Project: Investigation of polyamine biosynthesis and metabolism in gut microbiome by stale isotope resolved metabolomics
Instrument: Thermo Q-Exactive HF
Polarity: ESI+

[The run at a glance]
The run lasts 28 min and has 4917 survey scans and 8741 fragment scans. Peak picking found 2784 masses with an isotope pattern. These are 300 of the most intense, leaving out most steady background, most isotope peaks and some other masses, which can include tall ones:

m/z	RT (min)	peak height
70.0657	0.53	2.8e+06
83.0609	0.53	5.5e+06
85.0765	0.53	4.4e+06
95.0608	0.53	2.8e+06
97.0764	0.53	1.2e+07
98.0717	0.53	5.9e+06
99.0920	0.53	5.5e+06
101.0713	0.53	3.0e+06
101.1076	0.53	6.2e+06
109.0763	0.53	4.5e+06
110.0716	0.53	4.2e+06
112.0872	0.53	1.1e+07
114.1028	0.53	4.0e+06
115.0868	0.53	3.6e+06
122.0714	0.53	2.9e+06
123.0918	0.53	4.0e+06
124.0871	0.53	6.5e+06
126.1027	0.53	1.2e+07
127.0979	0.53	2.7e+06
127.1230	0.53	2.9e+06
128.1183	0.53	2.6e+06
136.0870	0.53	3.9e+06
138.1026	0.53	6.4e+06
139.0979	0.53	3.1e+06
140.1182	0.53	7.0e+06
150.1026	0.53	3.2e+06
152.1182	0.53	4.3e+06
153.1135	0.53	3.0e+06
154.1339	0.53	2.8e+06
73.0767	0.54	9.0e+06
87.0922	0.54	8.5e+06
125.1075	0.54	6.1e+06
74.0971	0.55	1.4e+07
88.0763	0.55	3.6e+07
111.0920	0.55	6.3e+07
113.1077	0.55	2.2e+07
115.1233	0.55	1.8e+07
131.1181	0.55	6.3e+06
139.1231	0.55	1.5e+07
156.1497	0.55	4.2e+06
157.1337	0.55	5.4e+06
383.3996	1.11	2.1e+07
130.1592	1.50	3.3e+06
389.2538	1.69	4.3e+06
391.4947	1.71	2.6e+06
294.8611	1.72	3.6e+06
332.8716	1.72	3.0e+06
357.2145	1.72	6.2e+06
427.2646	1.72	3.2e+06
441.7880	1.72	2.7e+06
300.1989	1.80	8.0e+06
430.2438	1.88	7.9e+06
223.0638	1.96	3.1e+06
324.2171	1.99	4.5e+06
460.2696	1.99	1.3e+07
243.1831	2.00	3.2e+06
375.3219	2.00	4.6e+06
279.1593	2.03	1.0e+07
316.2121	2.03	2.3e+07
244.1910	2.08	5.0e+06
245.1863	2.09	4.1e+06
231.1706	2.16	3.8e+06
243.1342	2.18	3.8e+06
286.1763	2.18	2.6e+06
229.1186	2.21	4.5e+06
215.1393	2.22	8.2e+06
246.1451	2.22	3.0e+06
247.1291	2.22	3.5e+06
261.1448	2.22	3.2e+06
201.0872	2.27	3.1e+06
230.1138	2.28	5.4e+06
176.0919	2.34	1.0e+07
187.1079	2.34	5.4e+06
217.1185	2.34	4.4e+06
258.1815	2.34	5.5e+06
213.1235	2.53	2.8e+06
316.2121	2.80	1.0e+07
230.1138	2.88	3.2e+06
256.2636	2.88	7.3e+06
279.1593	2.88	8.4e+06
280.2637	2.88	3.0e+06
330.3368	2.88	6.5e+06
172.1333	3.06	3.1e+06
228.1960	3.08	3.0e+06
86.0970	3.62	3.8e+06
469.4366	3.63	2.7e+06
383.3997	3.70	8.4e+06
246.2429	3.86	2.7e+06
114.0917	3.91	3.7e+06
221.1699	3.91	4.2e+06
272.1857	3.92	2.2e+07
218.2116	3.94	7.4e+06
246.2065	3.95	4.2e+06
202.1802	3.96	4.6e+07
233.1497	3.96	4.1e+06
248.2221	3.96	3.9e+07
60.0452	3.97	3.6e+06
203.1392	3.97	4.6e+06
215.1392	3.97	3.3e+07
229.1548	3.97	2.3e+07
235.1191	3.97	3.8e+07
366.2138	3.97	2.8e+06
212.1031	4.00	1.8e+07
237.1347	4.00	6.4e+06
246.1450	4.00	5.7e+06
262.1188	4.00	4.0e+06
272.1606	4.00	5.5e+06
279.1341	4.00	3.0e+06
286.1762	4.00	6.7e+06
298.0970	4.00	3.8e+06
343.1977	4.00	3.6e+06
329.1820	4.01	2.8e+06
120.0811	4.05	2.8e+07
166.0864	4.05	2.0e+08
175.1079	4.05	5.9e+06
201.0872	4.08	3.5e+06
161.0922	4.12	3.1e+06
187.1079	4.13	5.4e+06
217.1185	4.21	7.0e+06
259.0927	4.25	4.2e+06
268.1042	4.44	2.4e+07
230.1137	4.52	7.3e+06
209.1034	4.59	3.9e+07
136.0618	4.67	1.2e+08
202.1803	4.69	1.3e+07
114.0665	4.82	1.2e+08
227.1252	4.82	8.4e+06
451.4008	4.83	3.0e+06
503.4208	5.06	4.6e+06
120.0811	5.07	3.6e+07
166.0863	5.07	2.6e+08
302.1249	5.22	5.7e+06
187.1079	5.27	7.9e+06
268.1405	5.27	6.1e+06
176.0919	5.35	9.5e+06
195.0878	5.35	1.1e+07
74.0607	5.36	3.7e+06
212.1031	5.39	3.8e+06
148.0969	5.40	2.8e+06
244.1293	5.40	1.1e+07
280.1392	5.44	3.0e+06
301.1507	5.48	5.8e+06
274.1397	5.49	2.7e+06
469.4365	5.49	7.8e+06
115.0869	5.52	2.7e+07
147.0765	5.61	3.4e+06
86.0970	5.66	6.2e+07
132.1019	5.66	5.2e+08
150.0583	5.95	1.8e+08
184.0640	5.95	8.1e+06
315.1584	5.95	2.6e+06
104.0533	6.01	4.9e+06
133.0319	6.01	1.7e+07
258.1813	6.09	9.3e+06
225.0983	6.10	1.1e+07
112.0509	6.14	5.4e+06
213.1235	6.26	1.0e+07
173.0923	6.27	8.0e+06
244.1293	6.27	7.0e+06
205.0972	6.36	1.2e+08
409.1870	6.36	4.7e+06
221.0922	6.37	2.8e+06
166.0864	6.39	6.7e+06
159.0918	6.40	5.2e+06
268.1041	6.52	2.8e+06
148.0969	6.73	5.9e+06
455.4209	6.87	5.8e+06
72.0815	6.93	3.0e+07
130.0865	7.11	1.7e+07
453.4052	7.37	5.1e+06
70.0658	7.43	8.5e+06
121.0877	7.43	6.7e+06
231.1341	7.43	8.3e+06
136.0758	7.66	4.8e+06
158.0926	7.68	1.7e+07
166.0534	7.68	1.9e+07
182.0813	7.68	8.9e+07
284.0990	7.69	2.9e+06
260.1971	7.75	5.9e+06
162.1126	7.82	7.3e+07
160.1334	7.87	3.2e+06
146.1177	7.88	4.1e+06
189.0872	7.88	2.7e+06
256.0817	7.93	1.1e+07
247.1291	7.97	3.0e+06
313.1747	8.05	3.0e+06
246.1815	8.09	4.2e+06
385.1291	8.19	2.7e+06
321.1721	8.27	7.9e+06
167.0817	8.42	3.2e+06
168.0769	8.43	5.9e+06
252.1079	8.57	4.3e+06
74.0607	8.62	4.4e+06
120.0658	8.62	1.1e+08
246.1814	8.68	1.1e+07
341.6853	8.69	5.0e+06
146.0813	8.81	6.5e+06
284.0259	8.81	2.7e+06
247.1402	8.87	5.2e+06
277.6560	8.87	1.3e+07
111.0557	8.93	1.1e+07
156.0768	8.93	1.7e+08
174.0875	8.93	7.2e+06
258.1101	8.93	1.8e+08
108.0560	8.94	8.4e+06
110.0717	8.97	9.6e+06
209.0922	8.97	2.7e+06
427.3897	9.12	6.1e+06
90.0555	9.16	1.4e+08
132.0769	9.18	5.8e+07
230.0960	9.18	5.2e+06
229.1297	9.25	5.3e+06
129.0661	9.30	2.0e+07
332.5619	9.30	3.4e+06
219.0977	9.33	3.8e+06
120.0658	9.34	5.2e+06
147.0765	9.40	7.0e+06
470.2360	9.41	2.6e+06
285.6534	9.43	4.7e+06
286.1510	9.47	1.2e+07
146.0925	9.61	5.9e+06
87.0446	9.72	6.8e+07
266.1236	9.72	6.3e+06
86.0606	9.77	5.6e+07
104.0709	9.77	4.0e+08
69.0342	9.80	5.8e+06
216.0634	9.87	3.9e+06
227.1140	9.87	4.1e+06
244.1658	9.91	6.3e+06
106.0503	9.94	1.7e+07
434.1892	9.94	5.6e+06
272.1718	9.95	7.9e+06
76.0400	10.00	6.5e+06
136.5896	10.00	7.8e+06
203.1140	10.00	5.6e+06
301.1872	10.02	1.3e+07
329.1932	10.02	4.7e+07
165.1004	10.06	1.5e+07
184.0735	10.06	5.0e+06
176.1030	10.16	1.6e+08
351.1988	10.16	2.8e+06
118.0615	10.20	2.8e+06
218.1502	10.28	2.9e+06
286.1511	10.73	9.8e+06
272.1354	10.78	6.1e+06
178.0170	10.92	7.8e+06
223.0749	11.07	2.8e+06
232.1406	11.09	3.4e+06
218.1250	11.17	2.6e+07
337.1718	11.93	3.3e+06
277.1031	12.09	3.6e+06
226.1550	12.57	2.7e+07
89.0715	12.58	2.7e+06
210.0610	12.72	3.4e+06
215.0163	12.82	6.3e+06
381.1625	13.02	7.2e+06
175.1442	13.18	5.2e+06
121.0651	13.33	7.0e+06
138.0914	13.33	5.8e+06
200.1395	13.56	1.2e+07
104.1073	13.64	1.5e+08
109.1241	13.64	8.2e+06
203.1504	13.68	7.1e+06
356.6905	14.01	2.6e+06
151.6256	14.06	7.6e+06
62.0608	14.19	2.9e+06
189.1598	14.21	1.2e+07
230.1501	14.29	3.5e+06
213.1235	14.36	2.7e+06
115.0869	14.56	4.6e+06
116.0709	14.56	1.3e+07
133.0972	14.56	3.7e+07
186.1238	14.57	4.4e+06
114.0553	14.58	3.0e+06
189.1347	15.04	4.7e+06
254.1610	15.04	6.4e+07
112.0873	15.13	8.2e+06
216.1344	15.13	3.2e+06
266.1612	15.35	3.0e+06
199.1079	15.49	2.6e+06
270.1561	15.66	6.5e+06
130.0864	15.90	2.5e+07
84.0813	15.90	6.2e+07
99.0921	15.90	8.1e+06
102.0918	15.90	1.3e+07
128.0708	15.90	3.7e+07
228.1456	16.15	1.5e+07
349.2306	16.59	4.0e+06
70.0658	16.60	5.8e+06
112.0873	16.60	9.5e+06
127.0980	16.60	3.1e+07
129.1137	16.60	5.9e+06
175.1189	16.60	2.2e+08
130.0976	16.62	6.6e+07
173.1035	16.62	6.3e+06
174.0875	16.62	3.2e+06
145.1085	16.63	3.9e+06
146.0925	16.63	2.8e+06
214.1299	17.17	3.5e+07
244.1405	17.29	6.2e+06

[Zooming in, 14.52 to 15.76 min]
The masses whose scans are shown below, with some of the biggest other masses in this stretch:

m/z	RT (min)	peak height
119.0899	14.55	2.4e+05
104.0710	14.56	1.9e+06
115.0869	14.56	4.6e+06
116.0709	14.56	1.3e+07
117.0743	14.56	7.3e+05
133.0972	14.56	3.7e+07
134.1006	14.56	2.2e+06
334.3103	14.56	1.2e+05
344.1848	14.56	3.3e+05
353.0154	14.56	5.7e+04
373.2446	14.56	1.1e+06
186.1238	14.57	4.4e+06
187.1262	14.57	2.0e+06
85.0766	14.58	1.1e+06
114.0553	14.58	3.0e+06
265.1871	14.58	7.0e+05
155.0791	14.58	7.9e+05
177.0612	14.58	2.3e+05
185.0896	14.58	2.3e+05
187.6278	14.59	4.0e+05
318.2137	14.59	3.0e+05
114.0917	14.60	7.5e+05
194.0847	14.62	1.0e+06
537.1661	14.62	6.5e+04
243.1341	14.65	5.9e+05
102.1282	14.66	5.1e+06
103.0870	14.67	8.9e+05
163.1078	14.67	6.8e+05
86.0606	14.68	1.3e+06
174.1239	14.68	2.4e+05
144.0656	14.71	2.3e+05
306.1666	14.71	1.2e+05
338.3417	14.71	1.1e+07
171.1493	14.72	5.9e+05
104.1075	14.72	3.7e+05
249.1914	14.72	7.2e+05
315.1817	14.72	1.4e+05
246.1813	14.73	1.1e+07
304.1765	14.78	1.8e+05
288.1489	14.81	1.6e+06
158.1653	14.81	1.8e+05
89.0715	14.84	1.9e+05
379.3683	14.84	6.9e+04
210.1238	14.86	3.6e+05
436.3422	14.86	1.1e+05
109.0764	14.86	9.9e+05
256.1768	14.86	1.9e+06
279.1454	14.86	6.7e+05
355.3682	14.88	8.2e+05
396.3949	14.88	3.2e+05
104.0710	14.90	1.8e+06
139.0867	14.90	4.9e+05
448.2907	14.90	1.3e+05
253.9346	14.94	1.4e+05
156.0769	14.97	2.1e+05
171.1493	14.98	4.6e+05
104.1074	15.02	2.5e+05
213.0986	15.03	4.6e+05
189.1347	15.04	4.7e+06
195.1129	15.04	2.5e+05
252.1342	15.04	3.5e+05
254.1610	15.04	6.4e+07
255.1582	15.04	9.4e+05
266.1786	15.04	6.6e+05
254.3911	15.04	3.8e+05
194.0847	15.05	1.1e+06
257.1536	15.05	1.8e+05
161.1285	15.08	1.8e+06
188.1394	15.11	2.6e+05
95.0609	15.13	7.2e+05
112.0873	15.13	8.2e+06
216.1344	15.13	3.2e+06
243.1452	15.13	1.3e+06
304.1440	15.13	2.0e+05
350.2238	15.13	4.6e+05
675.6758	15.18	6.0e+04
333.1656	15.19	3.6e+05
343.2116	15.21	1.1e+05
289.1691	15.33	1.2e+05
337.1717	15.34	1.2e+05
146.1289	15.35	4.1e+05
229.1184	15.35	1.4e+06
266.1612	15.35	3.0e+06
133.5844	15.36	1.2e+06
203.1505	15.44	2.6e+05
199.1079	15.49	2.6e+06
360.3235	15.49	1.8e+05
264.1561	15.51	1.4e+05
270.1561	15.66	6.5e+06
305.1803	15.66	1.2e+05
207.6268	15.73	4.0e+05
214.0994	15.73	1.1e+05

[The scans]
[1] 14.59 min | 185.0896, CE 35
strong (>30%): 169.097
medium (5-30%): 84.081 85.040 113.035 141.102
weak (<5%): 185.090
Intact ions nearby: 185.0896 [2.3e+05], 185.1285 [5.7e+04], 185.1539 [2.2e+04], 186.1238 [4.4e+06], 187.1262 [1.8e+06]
Ion formula C6H14N2NaO3+; adduct and structure open. Another ion of the same compound would help confirm this. Some main peaks are unassigned, so the spectrum may be mixed.

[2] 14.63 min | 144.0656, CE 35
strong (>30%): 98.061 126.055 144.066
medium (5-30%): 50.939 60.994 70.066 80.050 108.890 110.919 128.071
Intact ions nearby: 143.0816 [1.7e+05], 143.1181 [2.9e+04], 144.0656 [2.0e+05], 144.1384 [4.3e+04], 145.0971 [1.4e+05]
Neutral losses: H2O to 126.055, CH2O2 to 98.061, CH2O2 + H2O to 80.050, C2H2O3 to 70.066. C6H10NO3+; most likely C6H9NO3 as [M+H]+. No structure assigned. Confidence 0.72.

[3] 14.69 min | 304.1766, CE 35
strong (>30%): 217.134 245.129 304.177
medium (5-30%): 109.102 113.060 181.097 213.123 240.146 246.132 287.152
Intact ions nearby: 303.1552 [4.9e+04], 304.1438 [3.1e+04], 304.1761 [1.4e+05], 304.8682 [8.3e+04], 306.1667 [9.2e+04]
Neutral losses: NH3 to 287.152. By mass alone: 113.060 C6H9O2+, 109.102 C8H13+.

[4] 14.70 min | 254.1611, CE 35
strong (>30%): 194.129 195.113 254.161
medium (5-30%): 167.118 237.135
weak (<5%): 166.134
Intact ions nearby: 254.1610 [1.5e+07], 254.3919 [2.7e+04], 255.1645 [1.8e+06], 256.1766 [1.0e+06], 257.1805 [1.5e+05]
Peaks explained: 237.135 C11H17N4O2+, 195.113 C10H15N2O2+, 194.129 C10H16N3O+, 167.118 C9H15N2O+, 166.134 C9H16N3+. Tentatively Verpacamide A, NC(N)=NCCCC1NC(=O)C2CCCN2C1=O or a related isomer (C11H19N5O2, [M+H]+). Confidence 0.60. Class: Carboxylic acids and derivatives.

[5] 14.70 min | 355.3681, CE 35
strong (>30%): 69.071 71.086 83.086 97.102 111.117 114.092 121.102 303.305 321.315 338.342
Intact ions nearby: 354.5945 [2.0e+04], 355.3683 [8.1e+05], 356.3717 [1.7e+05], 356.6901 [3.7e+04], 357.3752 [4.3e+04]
Neutral losses: NH3 to 338.342. C22H47N2O+; most likely C22H43NO as [M+NH4]+. No structure assigned. Confidence 0.81.

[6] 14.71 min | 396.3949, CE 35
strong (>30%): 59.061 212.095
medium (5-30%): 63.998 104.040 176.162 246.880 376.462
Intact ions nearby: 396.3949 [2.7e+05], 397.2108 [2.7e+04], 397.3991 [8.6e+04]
Tentative composition C24H50N3O+. Another ion of the same compound would help confirm this. Confidence 0.90.

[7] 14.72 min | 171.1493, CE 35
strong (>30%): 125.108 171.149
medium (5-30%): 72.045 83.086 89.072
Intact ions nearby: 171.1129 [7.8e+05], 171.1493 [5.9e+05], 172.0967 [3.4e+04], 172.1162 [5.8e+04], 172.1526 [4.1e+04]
Neutral losses: C2H6O to 125.108. C9H19N2O+; most likely C9H18N2O as [M+H]+. No structure assigned. Confidence 0.81. The spectrum may be mixed.

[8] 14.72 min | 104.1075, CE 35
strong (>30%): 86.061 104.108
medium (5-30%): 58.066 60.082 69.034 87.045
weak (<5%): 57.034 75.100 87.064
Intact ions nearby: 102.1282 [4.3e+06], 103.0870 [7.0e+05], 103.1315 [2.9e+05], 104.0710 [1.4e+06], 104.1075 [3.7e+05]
Ion formula C5H14NO+; adduct and structure open. The spectrum may be mixed.

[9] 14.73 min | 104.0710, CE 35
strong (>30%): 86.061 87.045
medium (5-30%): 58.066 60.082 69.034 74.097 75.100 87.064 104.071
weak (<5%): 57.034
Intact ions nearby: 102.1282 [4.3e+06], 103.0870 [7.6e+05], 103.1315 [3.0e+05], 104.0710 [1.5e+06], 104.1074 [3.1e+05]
Neutral losses: NH3 to 87.045, H2O to 86.061, H2O + NH3 to 69.034, CO2 to 60.082. C4H10NO2+; most likely C4H9NO2 as [M+H]+. No structure assigned. Confidence 0.89.
Chance of each structure for C4H9NO2 [M+H]+: 0.35 gamma-Aminobutyric acid, NCCCC(=O)O; 0.65 none of these

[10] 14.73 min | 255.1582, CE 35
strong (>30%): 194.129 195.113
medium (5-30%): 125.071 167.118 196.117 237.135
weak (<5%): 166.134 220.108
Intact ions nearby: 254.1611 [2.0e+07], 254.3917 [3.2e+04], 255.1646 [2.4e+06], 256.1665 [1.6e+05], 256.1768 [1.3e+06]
Unknown. The spectrum may be mixed.

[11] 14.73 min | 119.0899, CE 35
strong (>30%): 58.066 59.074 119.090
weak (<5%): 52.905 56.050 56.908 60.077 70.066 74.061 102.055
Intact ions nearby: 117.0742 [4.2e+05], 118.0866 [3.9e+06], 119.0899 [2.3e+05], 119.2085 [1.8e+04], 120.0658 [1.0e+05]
Unassigned.

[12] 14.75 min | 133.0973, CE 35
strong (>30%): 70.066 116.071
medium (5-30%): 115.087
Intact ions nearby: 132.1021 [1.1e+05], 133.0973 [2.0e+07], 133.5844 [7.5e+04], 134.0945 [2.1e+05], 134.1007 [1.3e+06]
Neutral losses: NH3 to 116.071. Peaks explained: 116.071 C5H10NO2+, 70.066 C4H8N+. Likely Ornithine, NCCCC(N)C(=O)O (C5H12N2O2, [M+H]+). Confidence 0.83. Class: Carboxylic acids and derivatives.
Chance of each structure for C5H12N2O2 [M+H]+: 0.83 Ornithine, NCCCC(N)C(=O)O; 0.17 none of these

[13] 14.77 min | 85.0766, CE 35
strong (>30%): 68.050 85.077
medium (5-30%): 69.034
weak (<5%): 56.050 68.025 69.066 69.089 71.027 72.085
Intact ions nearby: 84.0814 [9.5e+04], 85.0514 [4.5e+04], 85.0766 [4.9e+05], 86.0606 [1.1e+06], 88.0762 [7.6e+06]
Neutral losses: NH3 to 68.050. By mass alone: 68.050 C4H6N+.

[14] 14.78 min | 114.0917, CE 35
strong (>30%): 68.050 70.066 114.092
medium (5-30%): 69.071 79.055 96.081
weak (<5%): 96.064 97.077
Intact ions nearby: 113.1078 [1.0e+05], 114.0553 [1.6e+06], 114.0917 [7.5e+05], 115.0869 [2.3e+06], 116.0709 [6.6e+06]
Neutral losses: C2H6O to 68.050. C6H12NO+; most likely C6H11NO as [M+H]+. No structure assigned. Confidence 0.78. The spectrum may be mixed.
Chance of each structure for C6H13NO2 [M+H-H2O]+: 0.08 Aminocaproic acid, NCCCCCC(=O)O; 0.03 Leucine, CC(C)CC(N)C(=O)O; 0.89 none of these

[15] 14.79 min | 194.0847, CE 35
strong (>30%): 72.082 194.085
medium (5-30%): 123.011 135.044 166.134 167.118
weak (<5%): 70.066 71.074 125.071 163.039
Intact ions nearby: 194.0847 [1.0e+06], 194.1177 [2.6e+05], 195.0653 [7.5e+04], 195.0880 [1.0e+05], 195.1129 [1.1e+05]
Tentative composition C7H16NO3S+. Confidence 0.77.
Chance of each structure: 0.15 3-[2-hydroxypropyl(methyl)amino]propane-1-sulfonic acid, CC(O)CN(C)CCCS(=O)(=O)O as [M+H-H2O]+; 0.12 C=C[N+](C)(C)CCCS(=O)(=O)O as [M]+ (in silico); 0.05 C[N+](C)(CCO)CCCS(=O)(=O)[O-] as [M+H-H2O]+; 0.68 none of these

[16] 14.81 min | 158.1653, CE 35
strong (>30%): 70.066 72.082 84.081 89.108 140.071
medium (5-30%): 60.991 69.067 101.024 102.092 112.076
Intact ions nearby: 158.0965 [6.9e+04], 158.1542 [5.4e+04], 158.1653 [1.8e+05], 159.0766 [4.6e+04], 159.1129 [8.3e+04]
Tentative composition C8H20N3+. The call may need more than this one scan. Confidence 0.82.
Chance of each structure for C8H19N3 [M+H]+: 0.14 NCC=CCNCCCCN (in silico); 0.86 none of these

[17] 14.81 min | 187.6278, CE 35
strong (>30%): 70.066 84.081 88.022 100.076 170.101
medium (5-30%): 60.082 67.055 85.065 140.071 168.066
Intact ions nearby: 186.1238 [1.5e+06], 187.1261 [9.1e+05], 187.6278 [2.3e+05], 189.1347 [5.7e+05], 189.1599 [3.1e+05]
Unassigned. The spectrum may be mixed.

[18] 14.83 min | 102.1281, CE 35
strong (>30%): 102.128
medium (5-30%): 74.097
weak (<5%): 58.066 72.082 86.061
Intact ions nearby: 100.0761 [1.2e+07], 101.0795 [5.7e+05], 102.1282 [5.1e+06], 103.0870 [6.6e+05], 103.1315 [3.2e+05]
Neutral losses: C2H4 to 74.097. Tentatively Triethylamine, CCN(CC)CC (C6H15N, [M+H]+). Confidence 0.54. Class: Organonitrogen compounds.
Chance of each structure for C6H15N [M+H]+: 0.54 Triethylamine, CCN(CC)CC; 0.46 none of these

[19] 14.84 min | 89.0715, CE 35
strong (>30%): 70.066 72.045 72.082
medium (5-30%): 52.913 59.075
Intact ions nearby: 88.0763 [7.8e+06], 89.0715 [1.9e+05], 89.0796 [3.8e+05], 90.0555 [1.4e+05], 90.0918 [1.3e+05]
Neutral losses: NH3 to 72.045. C3H9N2O+; most likely C3H8N2O as [M+H]+. No structure assigned. The spectrum may be mixed.

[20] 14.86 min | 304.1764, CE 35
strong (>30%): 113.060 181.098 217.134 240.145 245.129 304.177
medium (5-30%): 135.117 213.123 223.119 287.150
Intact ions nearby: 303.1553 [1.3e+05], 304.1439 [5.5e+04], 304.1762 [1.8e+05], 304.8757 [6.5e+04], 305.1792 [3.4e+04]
Neutral losses: NH3 to 287.150. By mass alone: 135.117 C10H15+, 113.060 C6H9O2+.

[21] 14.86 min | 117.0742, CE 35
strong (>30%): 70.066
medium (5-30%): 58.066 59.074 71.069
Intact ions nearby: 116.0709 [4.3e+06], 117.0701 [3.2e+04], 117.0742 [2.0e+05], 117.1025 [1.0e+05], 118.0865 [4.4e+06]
Likely Proline, O=C(O)C1CCCN1 (C5H9NO2, [M+H]+). Confidence 0.85. Class: Carboxylic acids and derivatives. The selected precursor is its M+1 isotope peak.

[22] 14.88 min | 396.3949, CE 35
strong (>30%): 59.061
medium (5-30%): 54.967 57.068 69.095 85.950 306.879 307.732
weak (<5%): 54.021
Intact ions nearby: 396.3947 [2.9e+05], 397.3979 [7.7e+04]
Ion formula C24H50N3O+; adduct and structure open. Another ion of the same compound would help confirm this. Confidence 0.95.

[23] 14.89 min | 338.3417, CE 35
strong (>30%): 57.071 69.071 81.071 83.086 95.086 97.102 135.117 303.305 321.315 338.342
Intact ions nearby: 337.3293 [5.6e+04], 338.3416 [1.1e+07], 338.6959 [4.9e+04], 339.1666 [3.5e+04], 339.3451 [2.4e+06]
Ion formula C22H44NO+; adduct and structure open. Confidence 1.00. Class: Fatty Acyls.

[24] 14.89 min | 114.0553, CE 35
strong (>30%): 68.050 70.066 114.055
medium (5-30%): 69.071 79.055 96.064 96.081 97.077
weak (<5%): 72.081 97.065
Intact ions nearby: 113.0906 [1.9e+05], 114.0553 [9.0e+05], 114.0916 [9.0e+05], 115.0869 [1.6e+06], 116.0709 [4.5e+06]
C5H8NO2+; most likely C5H7NO2 as [M+H]+. No structure assigned. Confidence 0.98. Class: Carboxylic acids and derivatives.
Chance of each structure for C5H7NO2 [M+H]+: 0.43 3,4-Dihydro-2H-pyrrole-5-carboxylic acid, O=C(O)C1=NCCC1; 0.57 none of these

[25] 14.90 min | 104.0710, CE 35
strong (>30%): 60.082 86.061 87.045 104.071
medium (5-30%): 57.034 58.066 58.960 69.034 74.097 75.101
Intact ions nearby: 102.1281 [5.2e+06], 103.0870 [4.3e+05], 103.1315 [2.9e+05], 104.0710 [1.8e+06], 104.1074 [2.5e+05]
C4H10NO2+; most likely C4H9NO2 as [M+H]+. No structure assigned. Confidence 0.90.
Chance of each structure for C4H9NO2 [M+H]+: 0.35 gamma-Aminobutyric acid, NCCCC(=O)O; 0.65 none of these

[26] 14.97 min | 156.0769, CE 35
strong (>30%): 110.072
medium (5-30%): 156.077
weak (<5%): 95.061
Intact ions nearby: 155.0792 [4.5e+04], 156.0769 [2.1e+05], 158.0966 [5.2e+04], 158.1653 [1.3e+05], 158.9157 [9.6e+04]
Neutral losses: CH2O2 to 110.072. Likely histidine, NC(Cc1c[nH]cn1)C(=O)O (C6H9N3O2, [M+H]+). Confidence 0.89. Class: Carboxylic acids and derivatives.
Chance of each structure for C6H9N3O2 [M+H]+: 0.89 histidine, NC(Cc1c[nH]cn1)C(=O)O; 0.11 none of these

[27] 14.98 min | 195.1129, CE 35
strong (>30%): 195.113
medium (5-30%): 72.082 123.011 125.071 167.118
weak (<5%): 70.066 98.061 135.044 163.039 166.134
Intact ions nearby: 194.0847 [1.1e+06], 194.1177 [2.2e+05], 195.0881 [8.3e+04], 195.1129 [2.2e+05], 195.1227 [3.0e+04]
Neutral losses: CO to 167.118. Fragment formulas: 167.118 C9H15N2O+, 125.071 C6H9N2O+, 72.082 C4H10N+. C10H15N2O2+; most likely C10H14N2O2 as [M+H]+. No structure assigned. Confidence 0.75.
Chance of each structure for C10H14N2O2 [M+H]+: 0.45 O=C1C2CCCN2C(=O)C2CCCN12; 0.07 C=CCC1NC(=O)C2CCCN2C1=O; 0.04 CC(C)=C1NC(=O)C2CCCN2C1=O (in silico); 0.03 3,6-bis(prop-2-enyl)piperazine-2,5-dione, C=CCC1NC(=O)C(CC=C)NC1=O; 0.41 none of these

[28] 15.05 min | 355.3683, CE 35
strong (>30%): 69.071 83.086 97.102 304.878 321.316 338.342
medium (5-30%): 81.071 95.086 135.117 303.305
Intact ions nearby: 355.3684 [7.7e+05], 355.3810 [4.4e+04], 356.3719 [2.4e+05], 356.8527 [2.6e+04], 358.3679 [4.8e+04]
Neutral losses: NH3 to 338.342. C22H47N2O+; most likely C22H43NO as [M+NH4]+. No structure assigned. Confidence 0.80.

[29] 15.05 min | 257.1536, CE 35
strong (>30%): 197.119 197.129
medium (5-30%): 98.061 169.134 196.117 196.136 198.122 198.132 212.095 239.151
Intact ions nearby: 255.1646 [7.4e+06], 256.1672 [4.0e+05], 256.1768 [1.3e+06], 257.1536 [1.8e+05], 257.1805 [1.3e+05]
Tentative composition C17H21O2+. The call may need more than this one scan. Some main peaks are unassigned, so the spectrum may be mixed.

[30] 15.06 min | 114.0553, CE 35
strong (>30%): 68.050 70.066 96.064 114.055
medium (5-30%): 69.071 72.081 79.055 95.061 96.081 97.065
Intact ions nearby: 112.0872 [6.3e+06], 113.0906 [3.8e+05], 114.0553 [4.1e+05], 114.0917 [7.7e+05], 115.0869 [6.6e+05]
Neutral losses: CO2 to 70.066, CH2O2 to 68.050. C5H8NO2+; most likely C5H7NO2 as [M+H]+. No structure assigned. The spectrum may be mixed.

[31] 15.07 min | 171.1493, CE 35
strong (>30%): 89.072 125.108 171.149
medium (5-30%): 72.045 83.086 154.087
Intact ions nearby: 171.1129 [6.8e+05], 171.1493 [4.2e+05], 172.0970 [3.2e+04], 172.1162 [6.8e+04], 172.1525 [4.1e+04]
Neutral losses: C2H6O to 125.108. C9H19N2O+; most likely C9H18N2O as [M+H]+. No structure assigned. Confidence 0.81. The spectrum may be mixed.

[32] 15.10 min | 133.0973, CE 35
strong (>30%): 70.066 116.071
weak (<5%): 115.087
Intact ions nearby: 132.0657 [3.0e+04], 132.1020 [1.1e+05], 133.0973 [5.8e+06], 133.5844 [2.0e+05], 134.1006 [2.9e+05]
Neutral losses: NH3 to 116.071. Likely Ornithine, NCCCC(N)C(=O)O (C5H12N2O2, [M+H]+). Confidence 0.83. Class: Carboxylic acids and derivatives.
Chance of each structure for C5H12N2O2 [M+H]+: 0.83 Ornithine, NCCCC(N)C(=O)O; 0.17 none of these

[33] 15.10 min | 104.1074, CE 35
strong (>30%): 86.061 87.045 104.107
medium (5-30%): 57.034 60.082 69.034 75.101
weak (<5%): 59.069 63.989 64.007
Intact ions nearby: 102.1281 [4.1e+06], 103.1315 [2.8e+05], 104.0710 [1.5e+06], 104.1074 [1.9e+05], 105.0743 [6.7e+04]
Ion formula C5H14NO+; adduct and structure open. The spectrum may be mixed.

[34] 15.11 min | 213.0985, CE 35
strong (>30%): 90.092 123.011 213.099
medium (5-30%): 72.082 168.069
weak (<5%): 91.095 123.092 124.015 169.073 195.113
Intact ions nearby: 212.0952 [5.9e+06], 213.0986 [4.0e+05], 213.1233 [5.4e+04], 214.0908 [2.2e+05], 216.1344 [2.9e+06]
Ion formula C7H18NO4S+; adduct and structure open. Confidence 0.98. Class: Organic sulfonic acids and derivatives. The selected precursor is its M+1 isotope peak.

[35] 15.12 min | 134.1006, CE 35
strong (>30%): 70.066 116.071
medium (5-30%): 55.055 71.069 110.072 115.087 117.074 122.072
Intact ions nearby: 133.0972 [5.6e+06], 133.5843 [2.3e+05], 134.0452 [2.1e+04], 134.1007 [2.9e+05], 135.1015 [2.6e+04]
Likely Ornithine, NCCCC(N)C(=O)O (C5H12N2O2, [M+H]+). Confidence 0.77. Class: Carboxylic acids and derivatives. The selected precursor is its M+1 isotope peak.

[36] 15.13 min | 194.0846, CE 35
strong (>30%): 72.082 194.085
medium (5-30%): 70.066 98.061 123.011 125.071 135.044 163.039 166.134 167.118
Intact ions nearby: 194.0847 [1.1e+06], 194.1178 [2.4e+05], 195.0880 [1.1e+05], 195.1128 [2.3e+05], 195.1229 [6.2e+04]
Tentative composition C7H16NO3S+. Confidence 0.77.
Chance of each structure: 0.15 3-[2-hydroxypropyl(methyl)amino]propane-1-sulfonic acid, CC(O)CN(C)CCCS(=O)(=O)O as [M+H-H2O]+; 0.12 C=C[N+](C)(C)CCCS(=O)(=O)O as [M]+ (in silico); 0.05 C[N+](C)(CCO)CCCS(=O)(=O)[O-] as [M+H-H2O]+; 0.68 none of these

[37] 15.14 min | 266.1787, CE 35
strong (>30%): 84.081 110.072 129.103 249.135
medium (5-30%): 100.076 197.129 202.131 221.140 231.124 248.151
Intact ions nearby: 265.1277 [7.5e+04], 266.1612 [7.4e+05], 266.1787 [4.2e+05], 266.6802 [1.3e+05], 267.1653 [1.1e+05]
Not annotated. The spectrum may be mixed.

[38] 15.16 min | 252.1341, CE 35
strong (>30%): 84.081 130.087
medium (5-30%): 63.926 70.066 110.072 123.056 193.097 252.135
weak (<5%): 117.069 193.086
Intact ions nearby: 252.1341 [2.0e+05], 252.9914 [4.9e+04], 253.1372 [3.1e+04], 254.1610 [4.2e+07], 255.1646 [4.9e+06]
Ranked ion formulas (unconfirmed): C12H18N3O3+ 0.88. Top candidate: [M+H]+ of C12H17N3O3. Under C12H18N3O3+: assigned ions: 130.087 C6H12NO2+, 84.081 C5H10N+.

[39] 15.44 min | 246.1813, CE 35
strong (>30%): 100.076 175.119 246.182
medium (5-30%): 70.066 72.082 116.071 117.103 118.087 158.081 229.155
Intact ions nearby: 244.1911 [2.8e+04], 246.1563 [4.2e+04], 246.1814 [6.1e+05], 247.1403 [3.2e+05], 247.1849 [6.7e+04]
Neutral losses: NH3 to 229.155. Fragment formulas: 158.081 C7H12NO3+, 117.103 C5H13N2O+, 100.076 C5H10NO+, 72.082 C4H10N+. C11H24N3O3+; most likely C11H23N3O3 as [M+H]+. No structure assigned. Confidence 0.71.

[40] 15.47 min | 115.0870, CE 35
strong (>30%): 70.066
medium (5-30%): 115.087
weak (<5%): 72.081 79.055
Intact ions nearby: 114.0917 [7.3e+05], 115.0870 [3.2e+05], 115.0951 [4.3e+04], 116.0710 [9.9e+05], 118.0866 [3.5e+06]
This mass peaks at the same time as that of scan 12, and together they fit one molecule, C5H12N2O2, as [M+H]+ there and [M+H-H2O]+ here. So this ion is probably C5H11N2O+.
Chance of each structure: 0.20 3-aminopiperidin-2-one, NC1CCCNC1=O as [M+H]+; 0.06 prolinamide, NC(=O)C1CCCN1 as [M+H]+; 0.05 Ornithine, NCCCC(N)C(=O)O as [M+H-H2O]+; 0.69 none of these

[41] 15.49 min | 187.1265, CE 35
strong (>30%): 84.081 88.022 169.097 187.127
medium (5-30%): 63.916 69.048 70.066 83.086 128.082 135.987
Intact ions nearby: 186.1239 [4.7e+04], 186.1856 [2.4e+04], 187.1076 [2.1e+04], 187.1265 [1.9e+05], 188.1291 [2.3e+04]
By mass alone: 84.081 C5H10N+, 83.086 C6H11+. Commonly read as 84.081 (lysine or pipecolate immonium), though other structures fit.

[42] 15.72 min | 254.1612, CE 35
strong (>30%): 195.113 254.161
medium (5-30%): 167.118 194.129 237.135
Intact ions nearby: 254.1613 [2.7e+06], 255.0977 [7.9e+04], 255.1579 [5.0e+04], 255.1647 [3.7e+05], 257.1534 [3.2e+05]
Tentatively Verpacamide A, NC(N)=NCCCC1NC(=O)C2CCCN2C1=O or a related isomer (C11H19N5O2, [M+H]+). Confidence 0.60. Class: Carboxylic acids and derivatives.

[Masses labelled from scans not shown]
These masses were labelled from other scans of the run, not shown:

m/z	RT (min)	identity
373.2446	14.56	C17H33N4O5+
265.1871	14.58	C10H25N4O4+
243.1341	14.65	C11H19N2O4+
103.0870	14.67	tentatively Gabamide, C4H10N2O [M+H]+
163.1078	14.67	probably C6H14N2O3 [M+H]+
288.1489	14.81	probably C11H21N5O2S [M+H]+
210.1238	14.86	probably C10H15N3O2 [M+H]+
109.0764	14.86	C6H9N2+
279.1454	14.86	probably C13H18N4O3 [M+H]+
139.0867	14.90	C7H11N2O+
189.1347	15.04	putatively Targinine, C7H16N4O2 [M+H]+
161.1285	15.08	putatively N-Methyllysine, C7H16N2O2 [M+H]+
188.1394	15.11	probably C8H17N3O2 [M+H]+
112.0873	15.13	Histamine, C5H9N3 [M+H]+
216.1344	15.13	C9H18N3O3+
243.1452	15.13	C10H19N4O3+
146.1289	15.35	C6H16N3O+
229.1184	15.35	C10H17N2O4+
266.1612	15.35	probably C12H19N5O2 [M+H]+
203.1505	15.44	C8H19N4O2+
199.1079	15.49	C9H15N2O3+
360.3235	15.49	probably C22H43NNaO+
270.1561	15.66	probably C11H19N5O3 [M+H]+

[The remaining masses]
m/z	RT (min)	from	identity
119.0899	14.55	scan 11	unknown
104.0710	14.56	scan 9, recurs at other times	probably C4H9NO2 [M+H]+ (perhaps background, or a peak's tail)
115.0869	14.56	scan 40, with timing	probably [M+H-H2O]+ of the molecule that gives 133.0972 (likely Ornithine)
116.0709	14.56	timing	probably [M+H-NH3]+ of the molecule that gives 133.0972 (likely Ornithine)
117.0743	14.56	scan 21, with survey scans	probably an isotope peak of 116.0709
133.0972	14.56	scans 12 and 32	likely Ornithine, C5H12N2O2 [M+H]+
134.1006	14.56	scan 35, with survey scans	probably an isotope peak of 133.0972
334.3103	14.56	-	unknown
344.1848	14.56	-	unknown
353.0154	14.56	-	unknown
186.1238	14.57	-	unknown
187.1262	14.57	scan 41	unknown
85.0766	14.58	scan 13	unknown
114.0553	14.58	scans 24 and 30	probably C5H7NO2 [M+H]+
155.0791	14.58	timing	probably [M+Na]+ of the molecule that gives 133.0972 (likely Ornithine)
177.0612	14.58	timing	probably [M+2Na-H]+ of the molecule that gives 133.0972 (likely Ornithine)
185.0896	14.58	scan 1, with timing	probably [M+Na]+ of the molecule that gives 163.1078 (C6H14N2O3)
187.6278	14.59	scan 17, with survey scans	probably an isotope peak of 187.1262
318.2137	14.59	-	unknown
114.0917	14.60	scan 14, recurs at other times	probably C6H11NO [M+H]+ (the spectrum may be mixed) (perhaps background, or a peak's tail)
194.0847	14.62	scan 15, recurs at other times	tentatively C7H16NO3S+ (perhaps background, or a peak's tail)
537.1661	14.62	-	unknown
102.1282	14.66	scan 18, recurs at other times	tentatively Triethylamine, C6H15N [M+H]+, usually a lab contaminant (perhaps background, or a peak's tail)
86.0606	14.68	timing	probably [M+H-NH3]+ of the molecule that gives 103.0870 (tentatively Gabamide)
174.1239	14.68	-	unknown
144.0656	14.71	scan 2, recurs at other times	probably C6H9NO3 [M+H]+ (perhaps background, or a peak's tail)
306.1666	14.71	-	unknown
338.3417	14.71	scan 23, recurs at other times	C22H44NO+ (perhaps background, or a peak's tail)
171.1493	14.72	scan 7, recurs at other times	probably C9H18N2O [M+H]+ (the spectrum may be mixed) (perhaps background, or a peak's tail)
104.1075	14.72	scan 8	probably C5H14NO+ (the spectrum may be mixed)
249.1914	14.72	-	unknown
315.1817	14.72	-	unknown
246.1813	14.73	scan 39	probably C11H23N3O3 [M+H]+
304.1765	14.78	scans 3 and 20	unknown
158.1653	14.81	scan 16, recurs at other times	tentatively C8H20N3+ (perhaps background, or a peak's tail)
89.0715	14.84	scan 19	probably C3H8N2O [M+H]+ (the spectrum may be mixed)
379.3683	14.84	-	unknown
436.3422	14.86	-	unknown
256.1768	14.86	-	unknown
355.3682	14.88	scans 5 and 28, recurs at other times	probably C22H43NO [M+NH4]+ (perhaps background, or a peak's tail)
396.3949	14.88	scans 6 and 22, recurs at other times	tentatively C24H50N3O+ (perhaps background, or a peak's tail)
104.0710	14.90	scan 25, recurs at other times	probably C4H9NO2 [M+H]+ (perhaps background, or a peak's tail)
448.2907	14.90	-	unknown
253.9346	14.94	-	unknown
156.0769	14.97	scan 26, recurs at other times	likely histidine, C6H9N3O2 [M+H]+ (perhaps background, or a peak's tail)
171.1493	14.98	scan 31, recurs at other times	probably C9H18N2O [M+H]+ (the spectrum may be mixed) (perhaps background, or a peak's tail)
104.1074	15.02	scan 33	probably C5H14NO+ (the spectrum may be mixed)
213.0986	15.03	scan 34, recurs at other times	perhaps an isotope peak of C7H18NO4S+ (perhaps background, or a peak's tail)
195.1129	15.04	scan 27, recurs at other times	probably C10H14N2O2 [M+H]+ (perhaps background, or a peak's tail)
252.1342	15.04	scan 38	unknown
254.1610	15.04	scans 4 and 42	tentatively Verpacamide A or an isomer, C11H19N5O2 [M+H]+
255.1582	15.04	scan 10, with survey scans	probably an isotope peak of 254.1610
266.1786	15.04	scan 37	unknown
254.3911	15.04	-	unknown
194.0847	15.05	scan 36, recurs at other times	tentatively C7H16NO3S+ (perhaps background, or a peak's tail)
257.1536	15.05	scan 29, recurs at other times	tentatively C17H21O2+ (the spectrum may be mixed) (perhaps background, or a peak's tail)
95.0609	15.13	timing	probably [M+H-NH3]+ of the molecule that gives 112.0873 (Histamine)
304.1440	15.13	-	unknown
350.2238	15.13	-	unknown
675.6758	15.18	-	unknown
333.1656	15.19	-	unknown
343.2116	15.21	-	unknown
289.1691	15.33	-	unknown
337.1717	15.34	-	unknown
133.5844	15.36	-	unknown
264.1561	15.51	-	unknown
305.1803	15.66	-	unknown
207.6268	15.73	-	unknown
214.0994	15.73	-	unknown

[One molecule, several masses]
- At 14.56 min, 5 masses probably come from one molecule, likely Ornithine (C5H12N2O2): 133.0972 [M+H]+, 155.0791 [M+Na]+, 115.0869 [M+H-H2O]+, 177.0612 [M+2Na-H]+ and 116.0709 [M+H-NH3]+.
- At 14.67 min, 2 masses probably come from one molecule, tentatively Gabamide (C4H10N2O): 103.0870 [M+H]+ and 86.0606 [M+H-NH3]+.
- At 14.67 min, 2 masses probably come from one molecule, C6H14N2O3: 163.1078 [M+H]+ and 185.0896 [M+Na]+.
- At 15.13 min, 2 masses probably come from one molecule, Histamine (C5H9N3): 112.0873 [M+H]+ and 95.0609 [M+H-NH3]+.